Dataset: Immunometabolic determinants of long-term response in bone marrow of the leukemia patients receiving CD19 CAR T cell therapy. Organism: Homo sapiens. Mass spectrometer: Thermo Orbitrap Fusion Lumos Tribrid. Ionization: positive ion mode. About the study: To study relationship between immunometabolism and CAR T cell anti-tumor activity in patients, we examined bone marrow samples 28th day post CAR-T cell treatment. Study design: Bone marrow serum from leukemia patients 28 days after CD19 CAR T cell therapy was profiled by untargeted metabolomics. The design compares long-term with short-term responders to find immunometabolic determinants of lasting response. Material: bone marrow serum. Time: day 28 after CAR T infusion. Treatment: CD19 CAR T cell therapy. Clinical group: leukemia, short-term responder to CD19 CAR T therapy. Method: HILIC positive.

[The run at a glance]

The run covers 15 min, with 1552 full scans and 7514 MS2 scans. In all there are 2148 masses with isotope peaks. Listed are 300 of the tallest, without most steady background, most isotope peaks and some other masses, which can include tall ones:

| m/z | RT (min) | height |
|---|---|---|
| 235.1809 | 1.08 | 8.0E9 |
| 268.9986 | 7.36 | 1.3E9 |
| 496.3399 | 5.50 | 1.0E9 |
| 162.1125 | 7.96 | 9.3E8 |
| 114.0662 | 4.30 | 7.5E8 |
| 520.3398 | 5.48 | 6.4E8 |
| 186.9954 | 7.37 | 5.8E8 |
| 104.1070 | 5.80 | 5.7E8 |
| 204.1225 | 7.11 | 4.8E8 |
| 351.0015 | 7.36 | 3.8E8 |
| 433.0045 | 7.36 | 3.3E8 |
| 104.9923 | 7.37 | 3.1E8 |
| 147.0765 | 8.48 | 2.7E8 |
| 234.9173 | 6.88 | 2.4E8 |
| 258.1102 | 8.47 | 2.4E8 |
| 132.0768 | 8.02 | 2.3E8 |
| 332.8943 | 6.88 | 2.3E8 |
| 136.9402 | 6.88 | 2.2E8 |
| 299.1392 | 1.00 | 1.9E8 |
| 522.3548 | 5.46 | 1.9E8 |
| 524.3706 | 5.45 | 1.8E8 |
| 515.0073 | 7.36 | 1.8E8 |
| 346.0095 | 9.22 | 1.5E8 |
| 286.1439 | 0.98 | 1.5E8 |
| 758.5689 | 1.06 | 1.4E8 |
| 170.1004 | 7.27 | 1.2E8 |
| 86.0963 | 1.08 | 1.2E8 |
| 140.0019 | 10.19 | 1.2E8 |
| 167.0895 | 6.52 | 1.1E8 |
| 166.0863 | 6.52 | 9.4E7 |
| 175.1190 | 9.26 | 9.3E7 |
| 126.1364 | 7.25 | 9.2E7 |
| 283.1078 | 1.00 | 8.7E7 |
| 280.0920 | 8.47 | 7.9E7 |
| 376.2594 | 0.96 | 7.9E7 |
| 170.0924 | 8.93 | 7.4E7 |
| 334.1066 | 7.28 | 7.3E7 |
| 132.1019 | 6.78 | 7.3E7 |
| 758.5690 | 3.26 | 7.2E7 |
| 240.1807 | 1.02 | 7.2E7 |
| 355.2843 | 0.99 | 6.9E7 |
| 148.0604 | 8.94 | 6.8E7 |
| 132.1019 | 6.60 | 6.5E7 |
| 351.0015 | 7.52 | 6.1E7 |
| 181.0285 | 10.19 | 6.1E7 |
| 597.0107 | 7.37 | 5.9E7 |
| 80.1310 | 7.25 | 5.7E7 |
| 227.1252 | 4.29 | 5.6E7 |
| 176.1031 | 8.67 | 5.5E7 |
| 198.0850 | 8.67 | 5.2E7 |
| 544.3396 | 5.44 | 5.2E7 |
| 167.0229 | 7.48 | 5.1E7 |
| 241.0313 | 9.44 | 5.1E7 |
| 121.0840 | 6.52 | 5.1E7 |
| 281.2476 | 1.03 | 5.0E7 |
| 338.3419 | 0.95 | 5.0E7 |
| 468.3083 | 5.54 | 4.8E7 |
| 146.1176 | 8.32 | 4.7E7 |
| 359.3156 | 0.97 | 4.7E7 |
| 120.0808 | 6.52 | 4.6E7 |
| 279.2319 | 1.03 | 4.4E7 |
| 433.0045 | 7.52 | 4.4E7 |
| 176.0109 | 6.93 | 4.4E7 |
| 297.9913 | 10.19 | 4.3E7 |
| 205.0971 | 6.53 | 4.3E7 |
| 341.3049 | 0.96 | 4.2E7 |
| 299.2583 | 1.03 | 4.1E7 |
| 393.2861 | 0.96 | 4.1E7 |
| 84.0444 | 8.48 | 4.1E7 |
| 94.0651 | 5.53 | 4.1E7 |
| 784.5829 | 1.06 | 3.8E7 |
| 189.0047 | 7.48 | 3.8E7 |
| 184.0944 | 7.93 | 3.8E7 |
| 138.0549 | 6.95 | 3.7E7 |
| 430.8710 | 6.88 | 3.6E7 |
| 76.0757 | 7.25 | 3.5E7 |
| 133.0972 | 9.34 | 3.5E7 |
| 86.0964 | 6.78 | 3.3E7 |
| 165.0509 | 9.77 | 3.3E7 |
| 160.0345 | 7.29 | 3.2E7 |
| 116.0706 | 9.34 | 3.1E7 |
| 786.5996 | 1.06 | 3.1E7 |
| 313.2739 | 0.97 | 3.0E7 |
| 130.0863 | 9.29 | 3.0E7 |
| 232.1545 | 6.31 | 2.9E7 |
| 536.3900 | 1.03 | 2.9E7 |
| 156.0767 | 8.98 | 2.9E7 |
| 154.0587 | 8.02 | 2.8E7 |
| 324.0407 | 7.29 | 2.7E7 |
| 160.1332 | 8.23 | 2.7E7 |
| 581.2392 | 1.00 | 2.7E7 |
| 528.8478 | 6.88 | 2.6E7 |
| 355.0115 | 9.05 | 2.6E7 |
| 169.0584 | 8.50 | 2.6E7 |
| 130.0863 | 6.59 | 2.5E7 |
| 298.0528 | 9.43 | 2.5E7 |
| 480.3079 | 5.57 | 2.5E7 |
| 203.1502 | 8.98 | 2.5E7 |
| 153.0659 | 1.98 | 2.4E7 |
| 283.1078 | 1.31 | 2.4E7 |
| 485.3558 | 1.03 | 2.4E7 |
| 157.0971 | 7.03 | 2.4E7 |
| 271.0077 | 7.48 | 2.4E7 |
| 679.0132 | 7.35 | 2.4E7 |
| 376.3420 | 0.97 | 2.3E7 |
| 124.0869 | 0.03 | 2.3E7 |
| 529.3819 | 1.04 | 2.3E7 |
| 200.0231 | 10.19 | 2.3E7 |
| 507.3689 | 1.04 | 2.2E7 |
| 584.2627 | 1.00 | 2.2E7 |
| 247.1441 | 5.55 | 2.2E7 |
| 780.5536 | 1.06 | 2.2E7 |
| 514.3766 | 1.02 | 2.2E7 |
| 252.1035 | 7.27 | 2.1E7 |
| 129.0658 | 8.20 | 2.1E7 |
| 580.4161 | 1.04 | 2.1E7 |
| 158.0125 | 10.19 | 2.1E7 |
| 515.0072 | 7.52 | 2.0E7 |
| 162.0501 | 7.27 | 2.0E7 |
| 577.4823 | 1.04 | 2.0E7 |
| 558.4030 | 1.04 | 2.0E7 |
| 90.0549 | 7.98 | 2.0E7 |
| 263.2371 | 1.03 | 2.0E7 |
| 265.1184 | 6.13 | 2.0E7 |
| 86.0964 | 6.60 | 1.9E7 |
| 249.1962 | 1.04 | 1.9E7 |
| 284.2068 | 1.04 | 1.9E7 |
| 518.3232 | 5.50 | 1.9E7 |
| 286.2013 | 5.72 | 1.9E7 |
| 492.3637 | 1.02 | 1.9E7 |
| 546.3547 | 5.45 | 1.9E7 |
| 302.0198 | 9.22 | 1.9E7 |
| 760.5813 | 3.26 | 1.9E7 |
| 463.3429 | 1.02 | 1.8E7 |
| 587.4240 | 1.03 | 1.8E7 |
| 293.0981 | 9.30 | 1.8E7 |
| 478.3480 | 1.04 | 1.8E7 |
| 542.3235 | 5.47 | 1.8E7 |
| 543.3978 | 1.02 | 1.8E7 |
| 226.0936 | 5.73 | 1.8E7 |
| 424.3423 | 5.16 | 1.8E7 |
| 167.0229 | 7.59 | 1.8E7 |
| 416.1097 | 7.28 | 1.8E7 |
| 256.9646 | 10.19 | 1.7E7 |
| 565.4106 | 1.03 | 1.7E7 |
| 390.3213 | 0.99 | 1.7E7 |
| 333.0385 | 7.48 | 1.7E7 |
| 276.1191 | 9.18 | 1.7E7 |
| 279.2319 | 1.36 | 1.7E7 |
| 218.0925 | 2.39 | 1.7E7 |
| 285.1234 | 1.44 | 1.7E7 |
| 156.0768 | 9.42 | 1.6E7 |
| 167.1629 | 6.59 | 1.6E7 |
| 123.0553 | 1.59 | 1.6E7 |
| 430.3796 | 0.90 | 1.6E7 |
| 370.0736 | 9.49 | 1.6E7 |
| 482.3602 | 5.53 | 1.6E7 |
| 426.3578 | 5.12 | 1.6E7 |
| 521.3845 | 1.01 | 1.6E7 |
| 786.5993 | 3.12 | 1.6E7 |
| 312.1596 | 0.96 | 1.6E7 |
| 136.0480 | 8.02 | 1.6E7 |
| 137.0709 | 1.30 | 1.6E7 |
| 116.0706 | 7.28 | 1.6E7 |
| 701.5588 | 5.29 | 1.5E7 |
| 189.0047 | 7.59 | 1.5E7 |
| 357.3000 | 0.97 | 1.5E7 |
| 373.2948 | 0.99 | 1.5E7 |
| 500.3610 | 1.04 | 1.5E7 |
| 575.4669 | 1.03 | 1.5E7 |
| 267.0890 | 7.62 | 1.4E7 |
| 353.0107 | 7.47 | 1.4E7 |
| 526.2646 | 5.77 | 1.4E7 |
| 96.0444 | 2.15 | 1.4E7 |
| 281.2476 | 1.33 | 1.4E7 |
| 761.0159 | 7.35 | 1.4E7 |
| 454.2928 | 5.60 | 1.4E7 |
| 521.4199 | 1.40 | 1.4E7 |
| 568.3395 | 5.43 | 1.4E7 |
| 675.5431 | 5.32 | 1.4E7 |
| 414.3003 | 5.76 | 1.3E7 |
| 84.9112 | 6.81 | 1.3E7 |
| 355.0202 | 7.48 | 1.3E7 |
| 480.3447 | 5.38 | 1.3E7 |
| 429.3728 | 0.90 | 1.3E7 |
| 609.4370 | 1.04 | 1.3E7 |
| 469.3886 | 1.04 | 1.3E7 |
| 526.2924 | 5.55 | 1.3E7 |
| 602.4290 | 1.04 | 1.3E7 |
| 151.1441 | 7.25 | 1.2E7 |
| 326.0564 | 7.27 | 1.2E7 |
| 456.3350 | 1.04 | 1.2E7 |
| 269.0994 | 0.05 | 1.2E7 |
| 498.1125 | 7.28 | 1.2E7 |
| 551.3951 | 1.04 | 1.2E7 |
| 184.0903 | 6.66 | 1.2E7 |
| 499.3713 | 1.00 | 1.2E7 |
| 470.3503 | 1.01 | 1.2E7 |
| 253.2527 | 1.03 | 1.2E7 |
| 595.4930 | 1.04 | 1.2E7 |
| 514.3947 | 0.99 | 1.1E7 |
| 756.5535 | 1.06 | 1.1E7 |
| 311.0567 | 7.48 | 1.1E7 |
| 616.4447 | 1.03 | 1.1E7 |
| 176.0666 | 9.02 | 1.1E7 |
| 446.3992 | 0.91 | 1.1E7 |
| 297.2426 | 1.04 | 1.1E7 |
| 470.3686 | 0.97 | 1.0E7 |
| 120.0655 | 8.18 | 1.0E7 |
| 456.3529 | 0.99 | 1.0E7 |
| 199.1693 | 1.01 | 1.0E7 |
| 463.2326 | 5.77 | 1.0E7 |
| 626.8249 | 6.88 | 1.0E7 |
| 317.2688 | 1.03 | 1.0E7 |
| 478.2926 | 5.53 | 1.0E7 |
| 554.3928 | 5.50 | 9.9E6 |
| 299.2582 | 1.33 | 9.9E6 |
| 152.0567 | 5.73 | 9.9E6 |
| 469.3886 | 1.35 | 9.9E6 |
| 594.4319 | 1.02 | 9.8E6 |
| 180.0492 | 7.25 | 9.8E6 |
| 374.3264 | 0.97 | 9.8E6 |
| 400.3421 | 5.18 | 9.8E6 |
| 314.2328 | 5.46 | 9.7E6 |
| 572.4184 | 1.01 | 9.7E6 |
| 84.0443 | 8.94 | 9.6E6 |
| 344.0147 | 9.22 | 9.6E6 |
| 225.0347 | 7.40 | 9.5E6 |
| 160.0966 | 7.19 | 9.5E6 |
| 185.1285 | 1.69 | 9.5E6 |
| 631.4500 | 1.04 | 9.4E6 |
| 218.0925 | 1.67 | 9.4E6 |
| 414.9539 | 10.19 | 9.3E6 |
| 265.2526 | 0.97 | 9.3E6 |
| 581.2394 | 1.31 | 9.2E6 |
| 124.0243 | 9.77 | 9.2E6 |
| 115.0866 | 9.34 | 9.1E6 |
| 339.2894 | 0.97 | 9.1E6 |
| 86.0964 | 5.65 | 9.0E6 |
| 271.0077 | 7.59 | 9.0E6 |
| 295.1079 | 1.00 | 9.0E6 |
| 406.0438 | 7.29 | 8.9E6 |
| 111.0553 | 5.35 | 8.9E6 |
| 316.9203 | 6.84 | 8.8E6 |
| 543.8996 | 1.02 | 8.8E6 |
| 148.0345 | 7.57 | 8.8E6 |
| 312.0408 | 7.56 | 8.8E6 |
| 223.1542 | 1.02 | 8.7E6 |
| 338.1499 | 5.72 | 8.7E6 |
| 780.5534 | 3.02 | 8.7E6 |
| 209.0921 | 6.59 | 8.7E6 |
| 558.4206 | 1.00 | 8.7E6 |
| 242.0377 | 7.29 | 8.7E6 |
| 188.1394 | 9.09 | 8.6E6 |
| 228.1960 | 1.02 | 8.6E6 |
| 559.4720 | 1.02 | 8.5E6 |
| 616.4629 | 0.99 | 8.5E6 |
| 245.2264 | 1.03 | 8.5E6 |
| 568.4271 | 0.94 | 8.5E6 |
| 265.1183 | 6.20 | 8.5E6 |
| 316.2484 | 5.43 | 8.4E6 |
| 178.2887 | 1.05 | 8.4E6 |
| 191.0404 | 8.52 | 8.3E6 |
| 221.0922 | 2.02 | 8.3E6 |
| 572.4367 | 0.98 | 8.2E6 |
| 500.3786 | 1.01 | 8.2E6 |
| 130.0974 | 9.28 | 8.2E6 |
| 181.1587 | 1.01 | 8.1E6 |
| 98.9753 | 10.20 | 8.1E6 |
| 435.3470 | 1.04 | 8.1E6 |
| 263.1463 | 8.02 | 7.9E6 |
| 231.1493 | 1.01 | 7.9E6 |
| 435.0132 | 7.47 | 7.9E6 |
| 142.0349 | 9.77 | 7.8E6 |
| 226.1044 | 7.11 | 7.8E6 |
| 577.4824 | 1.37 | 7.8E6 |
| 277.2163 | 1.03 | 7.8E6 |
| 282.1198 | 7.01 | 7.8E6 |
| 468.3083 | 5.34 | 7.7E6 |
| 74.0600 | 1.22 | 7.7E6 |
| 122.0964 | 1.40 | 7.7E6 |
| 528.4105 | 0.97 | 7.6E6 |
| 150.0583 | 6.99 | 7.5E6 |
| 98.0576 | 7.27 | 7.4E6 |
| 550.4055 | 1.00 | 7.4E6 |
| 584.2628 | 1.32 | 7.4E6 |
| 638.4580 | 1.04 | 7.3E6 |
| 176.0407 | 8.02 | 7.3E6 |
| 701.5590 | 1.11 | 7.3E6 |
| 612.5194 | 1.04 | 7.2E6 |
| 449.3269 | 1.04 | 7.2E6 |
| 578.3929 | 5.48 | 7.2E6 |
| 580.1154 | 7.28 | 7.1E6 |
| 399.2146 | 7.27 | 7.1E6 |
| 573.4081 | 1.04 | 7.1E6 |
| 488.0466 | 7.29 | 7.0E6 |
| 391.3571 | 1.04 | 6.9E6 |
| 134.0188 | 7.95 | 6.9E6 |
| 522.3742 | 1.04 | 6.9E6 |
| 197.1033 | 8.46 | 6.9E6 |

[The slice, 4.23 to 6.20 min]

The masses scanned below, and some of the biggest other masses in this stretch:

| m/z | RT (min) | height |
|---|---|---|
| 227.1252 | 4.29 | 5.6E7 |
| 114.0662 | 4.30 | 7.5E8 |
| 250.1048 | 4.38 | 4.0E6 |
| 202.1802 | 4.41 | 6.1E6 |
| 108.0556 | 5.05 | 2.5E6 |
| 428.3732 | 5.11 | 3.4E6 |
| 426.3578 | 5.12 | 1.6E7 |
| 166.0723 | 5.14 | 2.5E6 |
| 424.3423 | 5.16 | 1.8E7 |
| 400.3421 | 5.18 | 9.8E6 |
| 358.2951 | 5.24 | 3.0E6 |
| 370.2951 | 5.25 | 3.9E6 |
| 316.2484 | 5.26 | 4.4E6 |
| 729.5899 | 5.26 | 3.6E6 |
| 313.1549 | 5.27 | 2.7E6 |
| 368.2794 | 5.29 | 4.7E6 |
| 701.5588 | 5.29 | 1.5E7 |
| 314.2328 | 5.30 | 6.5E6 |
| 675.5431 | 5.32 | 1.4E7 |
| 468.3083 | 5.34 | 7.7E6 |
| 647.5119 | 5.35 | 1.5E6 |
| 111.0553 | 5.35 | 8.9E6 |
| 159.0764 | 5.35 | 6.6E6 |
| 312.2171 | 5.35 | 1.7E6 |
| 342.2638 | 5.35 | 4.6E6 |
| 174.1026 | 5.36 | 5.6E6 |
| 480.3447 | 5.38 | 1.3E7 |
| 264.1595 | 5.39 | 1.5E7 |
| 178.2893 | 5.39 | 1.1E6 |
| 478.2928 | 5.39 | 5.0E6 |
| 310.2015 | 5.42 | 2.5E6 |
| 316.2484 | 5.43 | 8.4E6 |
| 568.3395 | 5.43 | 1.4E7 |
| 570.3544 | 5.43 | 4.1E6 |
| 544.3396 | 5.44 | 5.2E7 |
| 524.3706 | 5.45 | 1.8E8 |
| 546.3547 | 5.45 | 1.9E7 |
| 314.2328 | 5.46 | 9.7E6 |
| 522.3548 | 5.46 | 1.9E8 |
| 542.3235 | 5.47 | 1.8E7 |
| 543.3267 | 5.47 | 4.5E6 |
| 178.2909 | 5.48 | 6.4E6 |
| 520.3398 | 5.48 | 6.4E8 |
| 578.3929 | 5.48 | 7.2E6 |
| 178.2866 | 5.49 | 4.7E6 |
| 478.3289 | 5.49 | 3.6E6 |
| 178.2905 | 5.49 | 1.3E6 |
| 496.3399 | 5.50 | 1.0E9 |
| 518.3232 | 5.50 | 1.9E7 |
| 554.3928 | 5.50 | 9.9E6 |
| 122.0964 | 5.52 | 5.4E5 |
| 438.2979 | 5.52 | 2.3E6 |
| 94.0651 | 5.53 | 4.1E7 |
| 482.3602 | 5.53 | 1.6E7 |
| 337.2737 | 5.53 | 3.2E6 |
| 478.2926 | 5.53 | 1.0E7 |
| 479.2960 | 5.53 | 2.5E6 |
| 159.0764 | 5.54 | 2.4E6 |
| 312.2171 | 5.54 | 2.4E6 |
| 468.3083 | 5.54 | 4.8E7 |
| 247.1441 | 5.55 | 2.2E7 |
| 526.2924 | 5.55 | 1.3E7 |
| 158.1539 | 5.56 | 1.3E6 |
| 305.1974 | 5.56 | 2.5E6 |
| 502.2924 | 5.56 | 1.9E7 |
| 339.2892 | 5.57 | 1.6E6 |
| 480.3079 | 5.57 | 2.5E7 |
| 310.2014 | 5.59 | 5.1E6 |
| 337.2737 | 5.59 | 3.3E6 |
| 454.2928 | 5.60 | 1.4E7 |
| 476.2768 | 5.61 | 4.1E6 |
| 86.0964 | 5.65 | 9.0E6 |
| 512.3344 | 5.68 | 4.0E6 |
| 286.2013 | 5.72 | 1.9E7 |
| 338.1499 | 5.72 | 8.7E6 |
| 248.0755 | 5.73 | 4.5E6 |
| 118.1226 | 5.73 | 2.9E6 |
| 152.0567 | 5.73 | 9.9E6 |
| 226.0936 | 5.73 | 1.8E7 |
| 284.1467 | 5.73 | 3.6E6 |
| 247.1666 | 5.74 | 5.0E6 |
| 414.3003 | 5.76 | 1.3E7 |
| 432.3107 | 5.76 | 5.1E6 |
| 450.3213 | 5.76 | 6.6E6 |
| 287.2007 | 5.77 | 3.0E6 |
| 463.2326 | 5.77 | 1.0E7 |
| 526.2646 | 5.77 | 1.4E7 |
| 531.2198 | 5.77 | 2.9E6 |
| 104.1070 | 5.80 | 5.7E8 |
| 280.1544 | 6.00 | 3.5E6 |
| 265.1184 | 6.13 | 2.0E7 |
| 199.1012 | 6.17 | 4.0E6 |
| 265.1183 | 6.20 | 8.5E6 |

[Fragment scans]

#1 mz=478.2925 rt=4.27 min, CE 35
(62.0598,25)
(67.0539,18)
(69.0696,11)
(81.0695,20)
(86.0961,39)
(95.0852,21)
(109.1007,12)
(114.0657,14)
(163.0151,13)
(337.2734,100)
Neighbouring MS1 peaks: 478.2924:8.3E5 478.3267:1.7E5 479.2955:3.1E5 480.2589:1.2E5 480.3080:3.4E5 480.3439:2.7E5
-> Ion formula C23H45NO7P+; adduct and structure open. Likely class: Glycerophospholipids.
Annotated peaks:
62.0598 C2H8NO+
67.0539 C5H7+
69.0696 C5H9+
81.0695 C6H9+
86.0961 C5H12N+
95.0852 C7H11+
109.1007 C8H13+
163.0151 C5H8O4P+
337.2734 C21H37O3+ loss of C2H8NO4P

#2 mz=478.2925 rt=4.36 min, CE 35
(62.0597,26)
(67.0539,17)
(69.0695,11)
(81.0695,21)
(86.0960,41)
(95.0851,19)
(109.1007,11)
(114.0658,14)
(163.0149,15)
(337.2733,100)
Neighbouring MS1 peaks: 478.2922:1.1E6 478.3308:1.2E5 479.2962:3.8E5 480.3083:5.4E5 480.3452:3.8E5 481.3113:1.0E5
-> Fragments are those of a lysophosphatidylethanolamine. Mass fits LPE 18:2, C23H44NO7P, as [M+H]+. The chain is known only by its carbons and double bonds.
Annotated peaks:
62.0597 C2H8NO+
67.0539 C5H7+
69.0695 C5H9+
81.0695 C6H9+
95.0851 C7H11+
109.1007 C8H13+
163.0149 C5H8O4P+
337.2733 C21H37O3+ loss of C2H8NO4P

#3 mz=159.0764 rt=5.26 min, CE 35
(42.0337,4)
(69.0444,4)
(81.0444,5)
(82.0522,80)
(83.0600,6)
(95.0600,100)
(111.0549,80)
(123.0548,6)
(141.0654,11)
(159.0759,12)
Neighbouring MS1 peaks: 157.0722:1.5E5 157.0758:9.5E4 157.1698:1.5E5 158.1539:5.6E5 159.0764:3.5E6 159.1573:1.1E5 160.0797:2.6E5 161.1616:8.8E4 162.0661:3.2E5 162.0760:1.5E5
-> Tentatively 1-(1H-imidazol-4-yl)propane-1,2,3-triol, OCC(O)C(O)c1c[nH]cn1 (C6H10N2O3, [M+H]+). Likely class: Azoles.
Ranked candidates for C6H10N2O3 [M+H]+:
1-(1H-imidazol-4-yl)propane-1,2,3-triol, OCC(O)C(O)c1c[nH]cn1: 0.67
1-(1H-imidazol-2-yl)propane-1,2,3-triol, OCC(O)C(O)c1ncc[nH]1: 0.03
something else: 0.30
Annotated peaks:
42.0337 C2H4N+ loss of C4H7NO3
81.0444 C4H5N2+ loss of C2H6O3
83.0600 C4H7N2+ loss of C2H4O3
95.0600 C5H7N2+ loss of CH2O2 + H2O
111.0549 C5H7N2O+ loss of CH4O2
123.0548 C6H7N2O+ loss of 2 H2O
141.0654 C6H9N2O2+ loss of H2O
159.0759 C6H11N2O3+ precursor

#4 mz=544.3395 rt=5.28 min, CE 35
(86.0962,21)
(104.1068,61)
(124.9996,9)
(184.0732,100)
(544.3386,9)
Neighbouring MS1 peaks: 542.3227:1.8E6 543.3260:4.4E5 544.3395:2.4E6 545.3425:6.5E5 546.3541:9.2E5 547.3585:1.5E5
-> Tentatively the lipid LPC 20:4 (C28H50NO7P, [M+H]+).
Annotated peaks:
86.0962 C5H12N+
104.1068 C5H14NO+
124.9996 C2H6O4P+
184.0732 C5H15NO4P+
544.3386 C28H51NO7P+ precursor

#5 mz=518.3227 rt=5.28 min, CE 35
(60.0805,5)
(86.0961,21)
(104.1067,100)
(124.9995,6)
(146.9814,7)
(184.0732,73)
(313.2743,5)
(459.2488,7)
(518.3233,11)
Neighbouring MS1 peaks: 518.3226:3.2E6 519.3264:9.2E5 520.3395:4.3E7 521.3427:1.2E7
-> Likely the lipid LPC 16:0 (C24H50NO7P, [M+Na]+). This ion alone may not settle the call.
Annotated peaks:
60.0805 C3H10N+
86.0961 C5H12N+
104.1067 C5H14NO+
146.9814 C2H5NaO4P+
518.3233 C24H50NNaO7P+ precursor

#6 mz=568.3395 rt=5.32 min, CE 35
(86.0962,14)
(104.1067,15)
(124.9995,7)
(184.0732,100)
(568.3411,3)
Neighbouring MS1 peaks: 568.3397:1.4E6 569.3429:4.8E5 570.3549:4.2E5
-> Likely the lipid LPC 22:6 (C30H50NO7P, [M+H]+).
Annotated peaks:
86.0962 C5H12N+
104.1067 C5H14NO+
124.9995 C2H6O4P+
184.0732 C5H15NO4P+
568.3411 C30H51NO7P+ precursor

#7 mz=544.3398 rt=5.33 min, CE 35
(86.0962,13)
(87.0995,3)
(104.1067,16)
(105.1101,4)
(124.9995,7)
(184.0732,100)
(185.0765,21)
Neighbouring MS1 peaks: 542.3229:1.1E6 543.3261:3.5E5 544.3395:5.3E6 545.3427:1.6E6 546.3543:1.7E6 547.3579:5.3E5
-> Likely the lipid LPC 20:4 (C28H50NO7P, [M+H]+).
Annotated peaks:
86.0962 C5H12N+
104.1067 C5H14NO+
124.9995 C2H6O4P+
184.0732 C5H15NO4P+

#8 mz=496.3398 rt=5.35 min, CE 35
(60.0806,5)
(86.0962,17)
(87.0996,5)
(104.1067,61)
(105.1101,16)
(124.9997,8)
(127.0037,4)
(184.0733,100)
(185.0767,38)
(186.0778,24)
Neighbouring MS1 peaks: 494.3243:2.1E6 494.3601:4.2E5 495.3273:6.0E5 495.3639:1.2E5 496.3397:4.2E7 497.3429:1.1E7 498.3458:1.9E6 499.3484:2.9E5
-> Comes out with scan 5, and the two masses fit one molecule, C24H50NO7P, as [M+Na]+ there and [M+H]+ here. [M+H]+ of LPC 16:0, C24H50NO7P (rule-based lipid annotation). The spectrum gives chain length, not branching or attachment site.
Annotated peaks:
60.0806 C3H10N+
86.0962 C5H12N+
104.1067 C5H14NO+
124.9997 C2H6O4P+
184.0733 C5H15NO4P+

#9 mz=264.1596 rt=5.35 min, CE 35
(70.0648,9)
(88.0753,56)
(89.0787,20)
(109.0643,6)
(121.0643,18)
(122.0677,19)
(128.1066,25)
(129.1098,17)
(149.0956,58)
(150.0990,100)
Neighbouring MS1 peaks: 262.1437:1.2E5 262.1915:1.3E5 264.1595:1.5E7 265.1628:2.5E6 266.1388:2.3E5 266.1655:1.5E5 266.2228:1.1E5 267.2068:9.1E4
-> Likely formula C15H21NO3 ([M+H]+, ion C15H22NO3+).
Ranked candidates for C15H21NO3 [M+H]+:
1-(4-methoxyphenyl)-2-methyl-2-morpholin-4-ylpropan-1-one, COc1ccc(C(=O)C(C)(C)N2CCOCC2)cc1: 0.27
1-(3-methoxyphenyl)-2-methyl-2-morpholin-4-ylpropan-1-one, COc1cccc(C(=O)C(C)(C)N2CCOCC2)c1: 0.05
2-(4-methoxyphenyl)-2-methyl-1-morpholin-4-ylpropan-1-one, COc1ccc(C(C)(C)C(=O)N2CCOCC2)cc1: 0.04
something else: 0.64
Annotated peaks:
70.0648 C4H8N+ loss of C11H14O3
88.0753 C4H10NO+ loss of C11H12O2
109.0643 C7H9O+ loss of C8H13NO2
121.0643 C8H9O+ loss of C7H13NO2
128.1066 C7H14NO+ loss of C8H8O2
149.0956 C10H13O+ loss of C5H9NO2

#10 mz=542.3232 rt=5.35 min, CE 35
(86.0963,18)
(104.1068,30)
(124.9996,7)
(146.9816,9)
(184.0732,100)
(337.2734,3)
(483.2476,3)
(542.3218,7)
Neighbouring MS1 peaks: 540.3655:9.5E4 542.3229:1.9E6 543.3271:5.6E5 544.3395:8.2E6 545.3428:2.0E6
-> Likely the lipid LPC 20:5 (C28H48NO7P, [M+H]+).
Annotated peaks:
86.0963 C5H12N+
104.1068 C5H14NO+
124.9996 C2H6O4P+
184.0732 C5H15NO4P+
542.3218 C28H49NO7P+ precursor

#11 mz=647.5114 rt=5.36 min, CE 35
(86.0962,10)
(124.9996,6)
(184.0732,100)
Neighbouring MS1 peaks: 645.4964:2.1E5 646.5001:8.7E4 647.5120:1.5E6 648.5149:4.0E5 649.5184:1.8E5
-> Likely formula C35H71N2O6P ([M+H]+, ion C35H72N2O6P+). Likely class: Sphingolipids.
Annotated peaks:
86.0962 C5H12N+
124.9996 C2H6O4P+
184.0732 C5H15NO4P+

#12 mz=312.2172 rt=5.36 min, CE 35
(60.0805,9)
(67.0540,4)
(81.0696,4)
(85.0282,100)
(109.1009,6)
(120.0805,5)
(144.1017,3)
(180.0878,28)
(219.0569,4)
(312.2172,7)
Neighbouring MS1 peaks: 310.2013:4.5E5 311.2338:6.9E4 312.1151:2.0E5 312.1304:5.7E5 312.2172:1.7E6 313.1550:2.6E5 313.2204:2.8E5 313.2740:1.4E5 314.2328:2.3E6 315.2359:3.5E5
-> [M+H]+ of CAR 10:2, C17H29NO4 (rule-based lipid annotation). The chain is known only by its carbons and double bonds.
Annotated peaks:
60.0805 C3H10N+
67.0540 C5H7+
85.0282 C4H5O2+
109.1009 C8H13+
120.0805 C8H10N+ loss of C9H20O4
312.2172 C17H30NO4+ precursor

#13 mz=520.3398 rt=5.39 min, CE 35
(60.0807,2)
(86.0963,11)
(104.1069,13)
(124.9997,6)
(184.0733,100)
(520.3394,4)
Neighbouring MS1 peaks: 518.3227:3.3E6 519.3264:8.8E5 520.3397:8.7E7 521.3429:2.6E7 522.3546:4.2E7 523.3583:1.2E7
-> Lipid: LPC 18:2 (C26H50NO7P, [M+H]+). Double-bond position and branching are not determined.
Annotated peaks:
86.0963 C5H12N+
104.1069 C5H14NO+
124.9997 C2H6O4P+
184.0733 C5H15NO4P+
520.3394 C26H51NO7P+ precursor

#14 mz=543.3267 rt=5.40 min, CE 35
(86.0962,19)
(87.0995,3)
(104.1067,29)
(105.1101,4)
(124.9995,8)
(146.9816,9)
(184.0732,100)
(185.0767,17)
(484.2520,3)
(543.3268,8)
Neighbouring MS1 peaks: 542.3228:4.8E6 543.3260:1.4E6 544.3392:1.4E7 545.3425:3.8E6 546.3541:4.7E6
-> Ion formula C26H50NNaO7P+; adduct and structure open. Likely class: Glycerophospholipids. What was isolated is the M+1 isotope of that ion.

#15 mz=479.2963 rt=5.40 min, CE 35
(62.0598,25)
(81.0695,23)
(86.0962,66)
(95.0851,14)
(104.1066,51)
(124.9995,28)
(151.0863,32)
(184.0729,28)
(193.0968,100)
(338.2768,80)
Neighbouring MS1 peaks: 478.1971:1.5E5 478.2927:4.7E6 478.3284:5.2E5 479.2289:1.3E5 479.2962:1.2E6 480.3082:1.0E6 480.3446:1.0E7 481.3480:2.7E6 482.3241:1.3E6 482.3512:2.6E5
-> Best ion formula, uncertain: C23H45NO7P+. What was isolated is the M+1 isotope of that ion.

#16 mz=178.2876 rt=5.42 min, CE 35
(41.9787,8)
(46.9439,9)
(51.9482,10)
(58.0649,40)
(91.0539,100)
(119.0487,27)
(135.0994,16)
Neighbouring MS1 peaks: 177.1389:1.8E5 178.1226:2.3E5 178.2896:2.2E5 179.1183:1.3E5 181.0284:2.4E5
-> No annotation. The spectrum may be mixed.

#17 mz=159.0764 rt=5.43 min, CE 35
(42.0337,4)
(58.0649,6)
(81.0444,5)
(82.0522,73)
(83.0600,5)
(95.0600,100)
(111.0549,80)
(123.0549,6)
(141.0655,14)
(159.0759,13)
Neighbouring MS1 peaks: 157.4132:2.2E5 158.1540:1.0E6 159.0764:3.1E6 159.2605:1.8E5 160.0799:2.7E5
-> Tentatively 1-(1H-imidazol-4-yl)propane-1,2,3-triol, OCC(O)C(O)c1c[nH]cn1 (C6H10N2O3, [M+H]+). Likely class: Azoles.
Ranked candidates for C6H10N2O3 [M+H]+:
1-(1H-imidazol-4-yl)propane-1,2,3-triol, OCC(O)C(O)c1c[nH]cn1: 0.67
1-(1H-imidazol-2-yl)propane-1,2,3-triol, OCC(O)C(O)c1ncc[nH]1: 0.03
something else: 0.30
Annotated peaks:
58.0649 C3H8N+ loss of C3H3NO3
81.0444 C4H5N2+ loss of C2H6O3
83.0600 C4H7N2+ loss of C2H4O3
95.0600 C5H7N2+ loss of CH2O2 + H2O
111.0549 C5H7N2O+ loss of CH4O2
123.0549 C6H7N2O+ loss of 2 H2O
141.0655 C6H9N2O2+ loss of H2O
159.0759 C6H11N2O3+ precursor

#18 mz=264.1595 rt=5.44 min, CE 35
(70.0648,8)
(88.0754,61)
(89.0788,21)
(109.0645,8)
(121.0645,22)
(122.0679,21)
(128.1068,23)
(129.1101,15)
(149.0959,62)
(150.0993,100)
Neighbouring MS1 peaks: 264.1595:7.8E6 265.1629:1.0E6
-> Likely formula C15H21NO3 ([M+H]+, ion C15H22NO3+).
Ranked candidates for C15H21NO3 [M+H]+:
1-(4-methoxyphenyl)-2-methyl-2-morpholin-4-ylpropan-1-one, COc1ccc(C(=O)C(C)(C)N2CCOCC2)cc1: 0.27
1-(3-methoxyphenyl)-2-methyl-2-morpholin-4-ylpropan-1-one, COc1cccc(C(=O)C(C)(C)N2CCOCC2)c1: 0.05
2-(4-methoxyphenyl)-2-methyl-1-morpholin-4-ylpropan-1-one, COc1ccc(C(C)(C)C(=O)N2CCOCC2)cc1: 0.04
something else: 0.64
Annotated peaks:
70.0648 C4H8N+ loss of C11H14O3
88.0754 C4H10NO+ loss of C11H12O2
109.0645 C7H9O+ loss of C8H13NO2
121.0645 C8H9O+ loss of C7H13NO2
128.1068 C7H14NO+ loss of C8H8O2
149.0959 C10H13O+ loss of C5H9NO2

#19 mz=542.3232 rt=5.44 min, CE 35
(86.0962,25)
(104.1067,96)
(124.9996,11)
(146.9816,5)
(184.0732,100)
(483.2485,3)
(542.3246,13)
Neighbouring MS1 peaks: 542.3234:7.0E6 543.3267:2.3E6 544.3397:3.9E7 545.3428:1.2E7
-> Comes out with scan 13, and together they fit one molecule, C26H50NO7P, as [M+H]+ there and [M+Na]+ here. The ion is then C26H50NNaO7P+.
Annotated peaks:
86.0962 C5H12N+
104.1067 C5H14NO+
146.9816 C2H5NaO4P+
542.3246 C26H50NNaO7P+ precursor

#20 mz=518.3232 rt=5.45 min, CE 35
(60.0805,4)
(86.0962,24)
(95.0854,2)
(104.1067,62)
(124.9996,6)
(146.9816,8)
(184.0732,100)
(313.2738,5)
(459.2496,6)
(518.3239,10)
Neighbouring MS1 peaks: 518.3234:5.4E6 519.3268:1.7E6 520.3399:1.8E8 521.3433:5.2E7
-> Ion formula C24H50NNaO7P+; adduct and structure open. Likely class: Glycerophospholipids. This ion alone may not settle the call.
Annotated peaks:
86.0962 C5H12N+
104.1067 C5H14NO+
146.9816 C2H5NaO4P+
518.3239 C24H50NNaO7P+ precursor

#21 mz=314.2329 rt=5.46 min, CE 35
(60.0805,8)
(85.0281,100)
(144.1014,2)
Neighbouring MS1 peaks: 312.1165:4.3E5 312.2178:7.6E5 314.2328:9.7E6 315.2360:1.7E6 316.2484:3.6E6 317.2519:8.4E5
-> Ion formula C17H32NO4+; adduct and structure open. Likely class: Fatty Acyls.
Annotated peaks:
60.0805 C3H10N+
85.0281 C4H5O2+

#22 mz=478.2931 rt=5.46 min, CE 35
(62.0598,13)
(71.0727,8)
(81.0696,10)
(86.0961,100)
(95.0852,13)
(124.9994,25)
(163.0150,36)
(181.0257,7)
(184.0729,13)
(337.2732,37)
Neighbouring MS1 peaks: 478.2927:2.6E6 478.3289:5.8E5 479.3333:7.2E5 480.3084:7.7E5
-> Best ion formula, uncertain: C23H45NO7P+. Likely class: Glycerophospholipids.
Annotated peaks:
62.0598 C2H8NO+
81.0696 C6H9+
86.0961 C5H12N+
95.0852 C7H11+
124.9994 C2H6O4P+
163.0150 C5H8O4P+
181.0257 C5H10O5P+
184.0729 C5H15NO4P+
337.2732 C21H37O3+ loss of C2H8NO4P

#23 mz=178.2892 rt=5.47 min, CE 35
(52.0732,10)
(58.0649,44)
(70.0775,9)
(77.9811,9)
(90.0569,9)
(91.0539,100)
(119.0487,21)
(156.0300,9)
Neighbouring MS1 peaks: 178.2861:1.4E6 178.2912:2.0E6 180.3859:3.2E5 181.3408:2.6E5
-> Unassigned.

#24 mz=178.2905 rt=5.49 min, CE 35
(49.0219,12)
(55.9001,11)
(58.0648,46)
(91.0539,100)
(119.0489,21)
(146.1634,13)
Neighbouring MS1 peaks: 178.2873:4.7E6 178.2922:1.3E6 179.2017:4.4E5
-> No confident match or formula. The spectrum may be mixed.

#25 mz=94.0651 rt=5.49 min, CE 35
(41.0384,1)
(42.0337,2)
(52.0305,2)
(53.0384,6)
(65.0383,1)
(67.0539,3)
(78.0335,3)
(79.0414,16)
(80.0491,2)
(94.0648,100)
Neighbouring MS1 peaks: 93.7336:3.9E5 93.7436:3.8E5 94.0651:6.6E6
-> Ion formula C6H8N+; adduct and structure open.
Annotated peaks:
41.0384 C3H5+ loss of C3H3N
42.0337 C2H4N+ loss of C4H4
53.0384 C4H5+ loss of C2H3N
65.0383 C5H5+ loss of CH3N
67.0539 C5H7+ loss of HCN
78.0335 C5H4N+ loss of CH4
79.0414 C5H5N+•
80.0491 C5H6N+ loss of CH2
94.0648 C6H8N+ precursor

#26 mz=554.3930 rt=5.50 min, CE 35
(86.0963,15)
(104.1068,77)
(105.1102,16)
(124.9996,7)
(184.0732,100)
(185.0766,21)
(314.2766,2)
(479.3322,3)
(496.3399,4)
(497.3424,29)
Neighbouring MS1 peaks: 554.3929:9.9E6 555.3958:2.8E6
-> Likely formula C26H53N2O7P ([M+NH4]+, ion C26H57N3O7P+).
Annotated peaks:
86.0963 C5H12N+
104.1068 C5H14NO+
124.9996 C2H6O4P+
184.0732 C5H15NO4P+

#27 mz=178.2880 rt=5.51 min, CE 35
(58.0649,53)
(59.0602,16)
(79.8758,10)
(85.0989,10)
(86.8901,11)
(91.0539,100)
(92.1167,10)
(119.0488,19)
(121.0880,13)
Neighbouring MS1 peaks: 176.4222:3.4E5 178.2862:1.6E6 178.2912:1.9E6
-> No annotation. The spectrum may be mixed.

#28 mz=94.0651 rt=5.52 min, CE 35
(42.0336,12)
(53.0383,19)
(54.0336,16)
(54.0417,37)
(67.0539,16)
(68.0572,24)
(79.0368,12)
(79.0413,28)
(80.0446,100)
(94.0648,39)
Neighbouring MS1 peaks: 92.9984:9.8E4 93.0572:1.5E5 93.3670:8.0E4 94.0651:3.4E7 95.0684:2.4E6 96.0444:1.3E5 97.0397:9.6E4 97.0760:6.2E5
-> Ion formula C6H8N+; adduct and structure open. Much of the strong signal is not assigned to this ion.

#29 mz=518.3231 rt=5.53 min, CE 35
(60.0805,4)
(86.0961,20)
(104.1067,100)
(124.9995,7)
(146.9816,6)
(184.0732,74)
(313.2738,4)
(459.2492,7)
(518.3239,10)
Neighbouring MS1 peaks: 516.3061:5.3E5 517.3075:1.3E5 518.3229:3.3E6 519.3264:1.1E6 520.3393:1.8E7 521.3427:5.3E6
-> Likely the lipid LPC 16:0 (C24H50NO7P, [M+Na]+). This ion alone may not settle the call.
Annotated peaks:
60.0805 C3H10N+
86.0961 C5H12N+
104.1067 C5H14NO+
146.9816 C2H5NaO4P+
518.3239 C24H50NNaO7P+ precursor

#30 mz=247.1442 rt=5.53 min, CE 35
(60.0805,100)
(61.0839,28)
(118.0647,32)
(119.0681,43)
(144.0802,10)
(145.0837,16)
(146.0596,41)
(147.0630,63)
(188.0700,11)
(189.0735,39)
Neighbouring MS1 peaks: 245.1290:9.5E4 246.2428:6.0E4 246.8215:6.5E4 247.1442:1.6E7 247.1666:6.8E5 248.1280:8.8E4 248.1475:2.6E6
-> Tentatively Hypaphorine, C[N+](C)(C)C(Cc1c[nH]c2ccccc12)C(=O)O (C14H19N2O2, [M]+). Much of the strong signal is not assigned to this ion.

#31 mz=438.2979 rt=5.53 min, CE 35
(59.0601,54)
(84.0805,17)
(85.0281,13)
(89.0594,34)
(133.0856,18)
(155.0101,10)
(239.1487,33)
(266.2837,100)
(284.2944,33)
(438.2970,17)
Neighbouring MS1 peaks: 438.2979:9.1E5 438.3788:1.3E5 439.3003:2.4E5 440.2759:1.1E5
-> Likely the lipid LPE O-16:1 (C21H44NO6P, [M+H]+).
Annotated peaks:
84.0805 C5H10N+
85.0281 C4H5O2+
155.0101 C3H8O5P+
266.2837 C18H36N+ loss of C3H9O6P
284.2944 C18H38NO+ loss of C3H7O5P
438.2970 C21H45NO6P+ precursor

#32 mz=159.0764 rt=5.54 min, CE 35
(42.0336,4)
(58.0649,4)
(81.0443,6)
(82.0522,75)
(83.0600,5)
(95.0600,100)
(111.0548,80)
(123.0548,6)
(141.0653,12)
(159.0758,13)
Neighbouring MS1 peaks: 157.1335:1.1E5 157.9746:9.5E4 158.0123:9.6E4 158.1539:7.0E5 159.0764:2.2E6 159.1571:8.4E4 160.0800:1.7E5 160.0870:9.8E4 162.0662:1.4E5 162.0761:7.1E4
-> Tentatively 1-(1H-imidazol-4-yl)propane-1,2,3-triol, OCC(O)C(O)c1c[nH]cn1 (C6H10N2O3, [M+H]+). Likely class: Azoles.
Ranked candidates for C6H10N2O3 [M+H]+:
1-(1H-imidazol-4-yl)propane-1,2,3-triol, OCC(O)C(O)c1c[nH]cn1: 0.67
1-(1H-imidazol-2-yl)propane-1,2,3-triol, OCC(O)C(O)c1ncc[nH]1: 0.03
something else: 0.30
Annotated peaks:
42.0336 C2H4N+ loss of C4H7NO3
81.0443 C4H5N2+ loss of C2H6O3
83.0600 C4H7N2+ loss of C2H4O3
95.0600 C5H7N2+ loss of CH2O2 + H2O
111.0548 C5H7N2O+ loss of CH4O2
123.0548 C6H7N2O+ loss of 2 H2O
141.0653 C6H9N2O2+ loss of H2O
159.0758 C6H11N2O3+ precursor

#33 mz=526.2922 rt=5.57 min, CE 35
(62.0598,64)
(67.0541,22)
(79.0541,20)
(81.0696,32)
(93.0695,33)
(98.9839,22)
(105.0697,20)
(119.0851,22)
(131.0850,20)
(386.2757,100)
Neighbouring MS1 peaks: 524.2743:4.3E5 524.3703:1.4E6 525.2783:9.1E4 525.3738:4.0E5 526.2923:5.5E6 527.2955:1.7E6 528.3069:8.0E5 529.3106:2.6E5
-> Best ion formula, uncertain: C27H45NO7P+.
Annotated peaks:
62.0598 C2H8NO+
67.0541 C5H7+
79.0541 C6H7+
81.0696 C6H9+
93.0695 C7H9+
98.9839 H4O4P+
105.0697 C8H9+
119.0851 C9H11+
131.0850 C10H11+

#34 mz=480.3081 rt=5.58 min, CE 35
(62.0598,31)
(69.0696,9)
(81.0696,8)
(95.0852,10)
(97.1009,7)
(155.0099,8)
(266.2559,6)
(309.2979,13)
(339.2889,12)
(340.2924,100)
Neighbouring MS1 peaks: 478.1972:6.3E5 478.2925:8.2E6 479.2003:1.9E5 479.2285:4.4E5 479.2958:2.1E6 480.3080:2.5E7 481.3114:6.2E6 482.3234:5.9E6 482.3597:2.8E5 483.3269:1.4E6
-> Ion formula C23H47NO7P+; adduct and structure open.

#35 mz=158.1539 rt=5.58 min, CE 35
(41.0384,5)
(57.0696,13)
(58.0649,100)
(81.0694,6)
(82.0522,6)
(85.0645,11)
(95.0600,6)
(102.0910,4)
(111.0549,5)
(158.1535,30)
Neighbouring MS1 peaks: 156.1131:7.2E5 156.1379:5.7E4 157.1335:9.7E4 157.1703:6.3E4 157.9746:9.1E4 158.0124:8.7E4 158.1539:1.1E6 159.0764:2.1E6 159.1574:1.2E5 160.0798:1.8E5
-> [M+H]+ of C9H19NO, probably 2,2,6,6-Tetramethyl-4-piperidinol, CC1(C)CC(O)CC(C)(C)N1.
Ranked candidates for C9H19NO [M+H]+:
2,2,6,6-Tetramethyl-4-piperidinol, CC1(C)CC(O)CC(C)(C)N1: 0.74
something else: 0.26
Annotated peaks:
41.0384 C3H5+ loss of C6H15NO
57.0696 C4H9+ loss of C5H11NO
58.0649 C3H8N+ loss of C6H12O
81.0694 C6H9+
85.0645 C5H9O+ loss of C4H11N
102.0910 C5H12NO+ loss of C4H8
158.1535 C9H20NO+ precursor

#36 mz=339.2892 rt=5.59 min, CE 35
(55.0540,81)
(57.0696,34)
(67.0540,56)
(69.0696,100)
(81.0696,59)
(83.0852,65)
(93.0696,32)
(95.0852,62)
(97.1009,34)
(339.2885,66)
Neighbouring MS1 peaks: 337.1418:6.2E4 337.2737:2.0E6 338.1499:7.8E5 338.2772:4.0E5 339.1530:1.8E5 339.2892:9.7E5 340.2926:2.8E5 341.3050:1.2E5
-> Elutes with scan 34, which has this ion among its fragments, so it may be a piece broken off in the ion source. From this scan alone: Ion formula C21H39O3+; adduct and structure open. May be an in-source fragment.
Annotated peaks:
55.0540 C4H7+
57.0696 C4H9+
67.0540 C5H7+
69.0696 C5H9+
81.0696 C6H9+
83.0852 C6H11+
93.0696 C7H9+
95.0852 C7H11+
97.1009 C7H13+
339.2885 C21H39O3+ precursor

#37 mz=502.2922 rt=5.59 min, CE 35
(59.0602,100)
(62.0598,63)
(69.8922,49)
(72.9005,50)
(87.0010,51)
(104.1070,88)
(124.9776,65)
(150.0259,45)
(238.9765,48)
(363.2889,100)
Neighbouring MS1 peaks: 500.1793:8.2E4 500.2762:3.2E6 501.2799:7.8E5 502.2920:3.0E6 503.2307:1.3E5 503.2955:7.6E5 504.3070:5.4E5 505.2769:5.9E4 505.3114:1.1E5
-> Best ion formula, uncertain: C23H46NNaO7P+. This ion alone may not settle the call.

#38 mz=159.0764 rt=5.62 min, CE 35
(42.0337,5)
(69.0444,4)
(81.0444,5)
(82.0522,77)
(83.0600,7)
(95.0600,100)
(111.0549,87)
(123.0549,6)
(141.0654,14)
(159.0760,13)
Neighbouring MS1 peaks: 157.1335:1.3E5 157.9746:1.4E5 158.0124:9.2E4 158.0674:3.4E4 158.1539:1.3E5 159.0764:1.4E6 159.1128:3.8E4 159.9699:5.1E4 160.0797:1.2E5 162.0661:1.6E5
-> Tentatively 1-(1H-imidazol-4-yl)propane-1,2,3-triol, OCC(O)C(O)c1c[nH]cn1 (C6H10N2O3, [M+H]+). Likely class: Azoles.
Ranked candidates for C6H10N2O3 [M+H]+:
1-(1H-imidazol-4-yl)propane-1,2,3-triol, OCC(O)C(O)c1c[nH]cn1: 0.67
1-(1H-imidazol-2-yl)propane-1,2,3-triol, OCC(O)C(O)c1ncc[nH]1: 0.03
something else: 0.30
Annotated peaks:
42.0337 C2H4N+ loss of C4H7NO3
69.0444 C3H5N2+ loss of C3H6O3
81.0444 C4H5N2+ loss of C2H6O3
83.0600 C4H7N2+ loss of C2H4O3
95.0600 C5H7N2+ loss of CH2O2 + H2O
111.0549 C5H7N2O+ loss of CH4O2
123.0549 C6H7N2O+ loss of 2 H2O
141.0654 C6H9N2O2+ loss of H2O
159.0760 C6H11N2O3+ precursor

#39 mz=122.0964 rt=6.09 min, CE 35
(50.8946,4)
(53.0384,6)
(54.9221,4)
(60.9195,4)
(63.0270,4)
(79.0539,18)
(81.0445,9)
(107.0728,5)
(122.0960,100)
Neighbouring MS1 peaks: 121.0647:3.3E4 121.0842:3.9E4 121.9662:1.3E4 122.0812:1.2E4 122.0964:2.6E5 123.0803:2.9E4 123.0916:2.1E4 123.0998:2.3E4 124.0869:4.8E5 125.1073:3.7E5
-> Likely formula C8H11N ([M+H]+, ion C8H12N+).
Ranked candidates for C8H11N [M+H]+:
2,4,6-Trimethylpyridine, Cc1cc(C)nc(C)c1: 0.41
2,5-Xylidine, Cc1ccc(C)c(N)c1: 0.08
3,5-Xylidine, Cc1cc(C)cc(N)c1: 0.08
something else: 0.43
Annotated peaks:
53.0384 C4H5+ loss of C4H7N
79.0539 C6H7+ loss of C2H5N
107.0728 C7H9N+•
122.0960 C8H12N+ precursor

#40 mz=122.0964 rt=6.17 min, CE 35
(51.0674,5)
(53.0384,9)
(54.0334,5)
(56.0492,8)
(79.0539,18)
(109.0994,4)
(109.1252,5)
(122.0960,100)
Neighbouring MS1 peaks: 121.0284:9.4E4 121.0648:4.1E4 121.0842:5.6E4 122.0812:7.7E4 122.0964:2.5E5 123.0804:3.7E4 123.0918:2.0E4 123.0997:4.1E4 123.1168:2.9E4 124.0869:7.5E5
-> Ion formula C8H12N+; adduct and structure open.
Ranked candidates for C8H11N [M+H]+:
1-but-2-enyl-1-isocyanocyclopropane, [C-]#[N+]C1(CC=CC)CC1: 0.12
tricyclo[3.2.1.02,4]oct-6-en-3-amine, NC1C2C3C=CC(C3)C12: 0.04
something else: 0.84
Annotated peaks:
53.0384 C4H5+ loss of C4H7N
54.0334 C3H4N+ loss of C5H8
56.0492 C3H6N+ loss of C5H6
79.0539 C6H7+ loss of C2H5N
122.0960 C8H12N+ precursor

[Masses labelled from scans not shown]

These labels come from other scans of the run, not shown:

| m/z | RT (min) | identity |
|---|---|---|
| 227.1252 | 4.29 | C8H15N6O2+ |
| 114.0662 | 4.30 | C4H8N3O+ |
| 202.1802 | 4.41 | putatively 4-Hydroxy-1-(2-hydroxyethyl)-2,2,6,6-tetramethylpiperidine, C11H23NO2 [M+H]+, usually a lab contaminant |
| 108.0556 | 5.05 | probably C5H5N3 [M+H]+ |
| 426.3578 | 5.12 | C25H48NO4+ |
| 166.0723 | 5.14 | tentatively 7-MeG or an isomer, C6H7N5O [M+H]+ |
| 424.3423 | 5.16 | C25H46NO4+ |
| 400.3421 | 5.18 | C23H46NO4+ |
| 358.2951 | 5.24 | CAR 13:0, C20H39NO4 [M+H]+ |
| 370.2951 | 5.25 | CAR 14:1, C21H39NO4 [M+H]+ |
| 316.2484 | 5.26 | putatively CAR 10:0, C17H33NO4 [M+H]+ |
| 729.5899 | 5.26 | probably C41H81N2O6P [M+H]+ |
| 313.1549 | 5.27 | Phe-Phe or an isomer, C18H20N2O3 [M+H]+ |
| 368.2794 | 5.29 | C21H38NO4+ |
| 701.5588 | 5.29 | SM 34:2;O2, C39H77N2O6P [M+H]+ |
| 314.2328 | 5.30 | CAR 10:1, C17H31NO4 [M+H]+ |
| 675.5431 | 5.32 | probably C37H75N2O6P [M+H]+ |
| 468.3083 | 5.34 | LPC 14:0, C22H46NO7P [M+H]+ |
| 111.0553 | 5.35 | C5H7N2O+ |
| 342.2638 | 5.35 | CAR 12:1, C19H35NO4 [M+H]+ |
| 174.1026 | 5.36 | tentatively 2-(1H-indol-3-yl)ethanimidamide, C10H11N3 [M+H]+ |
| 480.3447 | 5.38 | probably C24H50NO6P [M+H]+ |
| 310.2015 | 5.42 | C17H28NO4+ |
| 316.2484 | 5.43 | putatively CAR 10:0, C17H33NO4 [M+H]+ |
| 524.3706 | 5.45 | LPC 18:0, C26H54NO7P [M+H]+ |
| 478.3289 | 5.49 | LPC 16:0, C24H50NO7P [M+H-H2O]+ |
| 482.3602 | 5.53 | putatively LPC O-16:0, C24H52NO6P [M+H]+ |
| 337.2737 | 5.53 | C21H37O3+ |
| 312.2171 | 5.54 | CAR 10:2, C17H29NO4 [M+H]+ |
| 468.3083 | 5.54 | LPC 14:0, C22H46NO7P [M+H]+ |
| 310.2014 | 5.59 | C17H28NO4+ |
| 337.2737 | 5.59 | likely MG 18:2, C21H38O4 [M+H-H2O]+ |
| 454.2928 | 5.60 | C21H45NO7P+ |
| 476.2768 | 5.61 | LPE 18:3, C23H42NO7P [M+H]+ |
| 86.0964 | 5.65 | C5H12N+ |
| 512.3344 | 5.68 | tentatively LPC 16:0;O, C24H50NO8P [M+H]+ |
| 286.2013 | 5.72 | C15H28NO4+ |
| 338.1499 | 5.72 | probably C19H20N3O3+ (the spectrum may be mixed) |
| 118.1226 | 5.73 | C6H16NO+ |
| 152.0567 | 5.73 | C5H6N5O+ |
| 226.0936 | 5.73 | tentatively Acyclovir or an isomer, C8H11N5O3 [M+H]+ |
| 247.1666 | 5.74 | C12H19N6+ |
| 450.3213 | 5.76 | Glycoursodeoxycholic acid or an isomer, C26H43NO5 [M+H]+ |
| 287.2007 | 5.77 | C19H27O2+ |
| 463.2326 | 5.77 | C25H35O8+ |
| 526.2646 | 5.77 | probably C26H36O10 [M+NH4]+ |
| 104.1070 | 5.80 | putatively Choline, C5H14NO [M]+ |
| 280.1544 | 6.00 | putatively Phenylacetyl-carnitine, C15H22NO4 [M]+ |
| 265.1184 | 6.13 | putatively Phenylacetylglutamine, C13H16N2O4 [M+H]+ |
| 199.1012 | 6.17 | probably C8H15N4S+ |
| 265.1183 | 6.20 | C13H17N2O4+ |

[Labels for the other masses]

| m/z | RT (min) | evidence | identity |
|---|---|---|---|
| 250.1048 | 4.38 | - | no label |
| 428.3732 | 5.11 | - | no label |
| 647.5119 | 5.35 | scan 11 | probably C35H71N2O6P [M+H]+ |
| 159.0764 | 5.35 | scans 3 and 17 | tentatively 1-(1H-imidazol-4-yl)propane-1,2,3-triol, C6H10N2O3 [M+H]+ |
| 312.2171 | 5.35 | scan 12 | CAR 10:2, C17H29NO4 [M+H]+ |
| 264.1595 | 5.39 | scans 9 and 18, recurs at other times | probably C15H21NO3 [M+H]+ (perhaps background, or a peak's tail) |
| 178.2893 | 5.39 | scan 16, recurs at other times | no label (perhaps background, or a peak's tail) |
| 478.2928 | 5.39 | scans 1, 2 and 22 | LPE 18:2, C23H44NO7P [M+H]+ |
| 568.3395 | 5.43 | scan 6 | likely LPC 22:6, C30H50NO7P [M+H]+ |
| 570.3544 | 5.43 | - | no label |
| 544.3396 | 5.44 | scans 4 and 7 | likely LPC 20:4, C28H50NO7P [M+H]+ |
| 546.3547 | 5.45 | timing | probably [M+Na]+ of the molecule that gives 524.3706 (LPC 18:0) |
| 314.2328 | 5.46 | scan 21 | C17H32NO4+ |
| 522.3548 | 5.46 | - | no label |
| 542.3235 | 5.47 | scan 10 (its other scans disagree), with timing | likely LPC 20:5, C28H48NO7P [M+H]+, though it may just be [M+Na]+ of the molecule that gives 520.3398 (LPC 18:2) |
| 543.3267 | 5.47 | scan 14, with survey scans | probably an isotope peak of 542.3235 |
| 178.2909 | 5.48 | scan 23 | no label |
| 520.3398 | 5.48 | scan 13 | LPC 18:2, C26H50NO7P [M+H]+ |
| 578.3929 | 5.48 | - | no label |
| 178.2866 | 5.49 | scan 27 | no label |
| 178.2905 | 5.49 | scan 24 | no label |
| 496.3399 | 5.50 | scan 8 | LPC 16:0, C24H50NO7P [M+H]+ |
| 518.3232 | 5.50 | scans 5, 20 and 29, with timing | probably [M+Na]+ of the molecule that gives 496.3399 (LPC 16:0) |
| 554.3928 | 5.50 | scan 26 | probably C26H53N2O7P [M+NH4]+ |
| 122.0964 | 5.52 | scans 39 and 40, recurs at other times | probably C8H11N [M+H]+ (perhaps background, or a peak's tail) |
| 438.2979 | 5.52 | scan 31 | likely LPE O-16:1, C21H44NO6P [M+H]+ |
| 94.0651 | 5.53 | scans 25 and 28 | C6H8N+ |
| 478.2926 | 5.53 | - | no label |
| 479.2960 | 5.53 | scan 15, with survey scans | probably an isotope peak of 478.2926 |
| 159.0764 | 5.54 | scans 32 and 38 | tentatively 1-(1H-imidazol-4-yl)propane-1,2,3-triol, C6H10N2O3 [M+H]+ |
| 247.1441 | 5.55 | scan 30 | tentatively Hypaphorine, C14H19N2O2 [M]+ (the spectrum may be mixed) |
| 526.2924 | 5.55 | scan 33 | tentatively C27H45NO7P+ |
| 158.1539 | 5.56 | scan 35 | likely 2,2,6,6-Tetramethyl-4-piperidinol, C9H19NO [M+H]+, usually a lab contaminant |
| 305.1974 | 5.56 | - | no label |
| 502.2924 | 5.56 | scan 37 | tentatively C23H46NNaO7P+ |
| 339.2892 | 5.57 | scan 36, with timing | C21H39O3+, probably an in-source fragment of the molecule that gives 480.3079 (C23H47NO7P+) |
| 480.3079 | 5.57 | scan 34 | probably C23H47NO7P+ |
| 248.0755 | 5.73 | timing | probably [M+Na]+ of the molecule that gives 226.0936 (tentatively Acyclovir or an isomer) |
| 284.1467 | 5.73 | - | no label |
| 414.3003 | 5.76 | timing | probably [M+H-2H2O]+ of the molecule that gives 450.3213 (Glycoursodeoxycholic acid or an isomer) |
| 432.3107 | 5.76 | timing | probably [M+H-H2O]+ of the molecule that gives 450.3213 (Glycoursodeoxycholic acid or an isomer) |
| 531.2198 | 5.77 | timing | probably [M+Na]+ of the molecule that gives 526.2646 (C26H36O10) |

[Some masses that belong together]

- At 5.45 min, 2 masses probably come from one molecule, LPC 18:0 (C26H54NO7P): 524.3706 [M+H]+ and 546.3547 [M+Na]+.
- At 5.50 min, 2 masses probably come from one molecule, LPC 16:0 (C24H50NO7P): 496.3399 [M+H]+ and 518.3232 [M+Na]+.
- At 5.73 min, 2 masses probably come from one molecule, tentatively Acyclovir or an isomer (C8H11N5O3): 226.0936 [M+H]+ and 248.0755 [M+Na]+.
- At 5.76 min, 3 masses probably come from one molecule, Glycoursodeoxycholic acid or an isomer (C26H43NO5): 450.3213 [M+H]+, 432.3107 [M+H-H2O]+ and 414.3003 [M+H-2H2O]+.
- At 5.77 min, 2 masses probably come from one molecule, C26H36O10: 526.2646 [M+NH4]+ and 531.2198 [M+Na]+.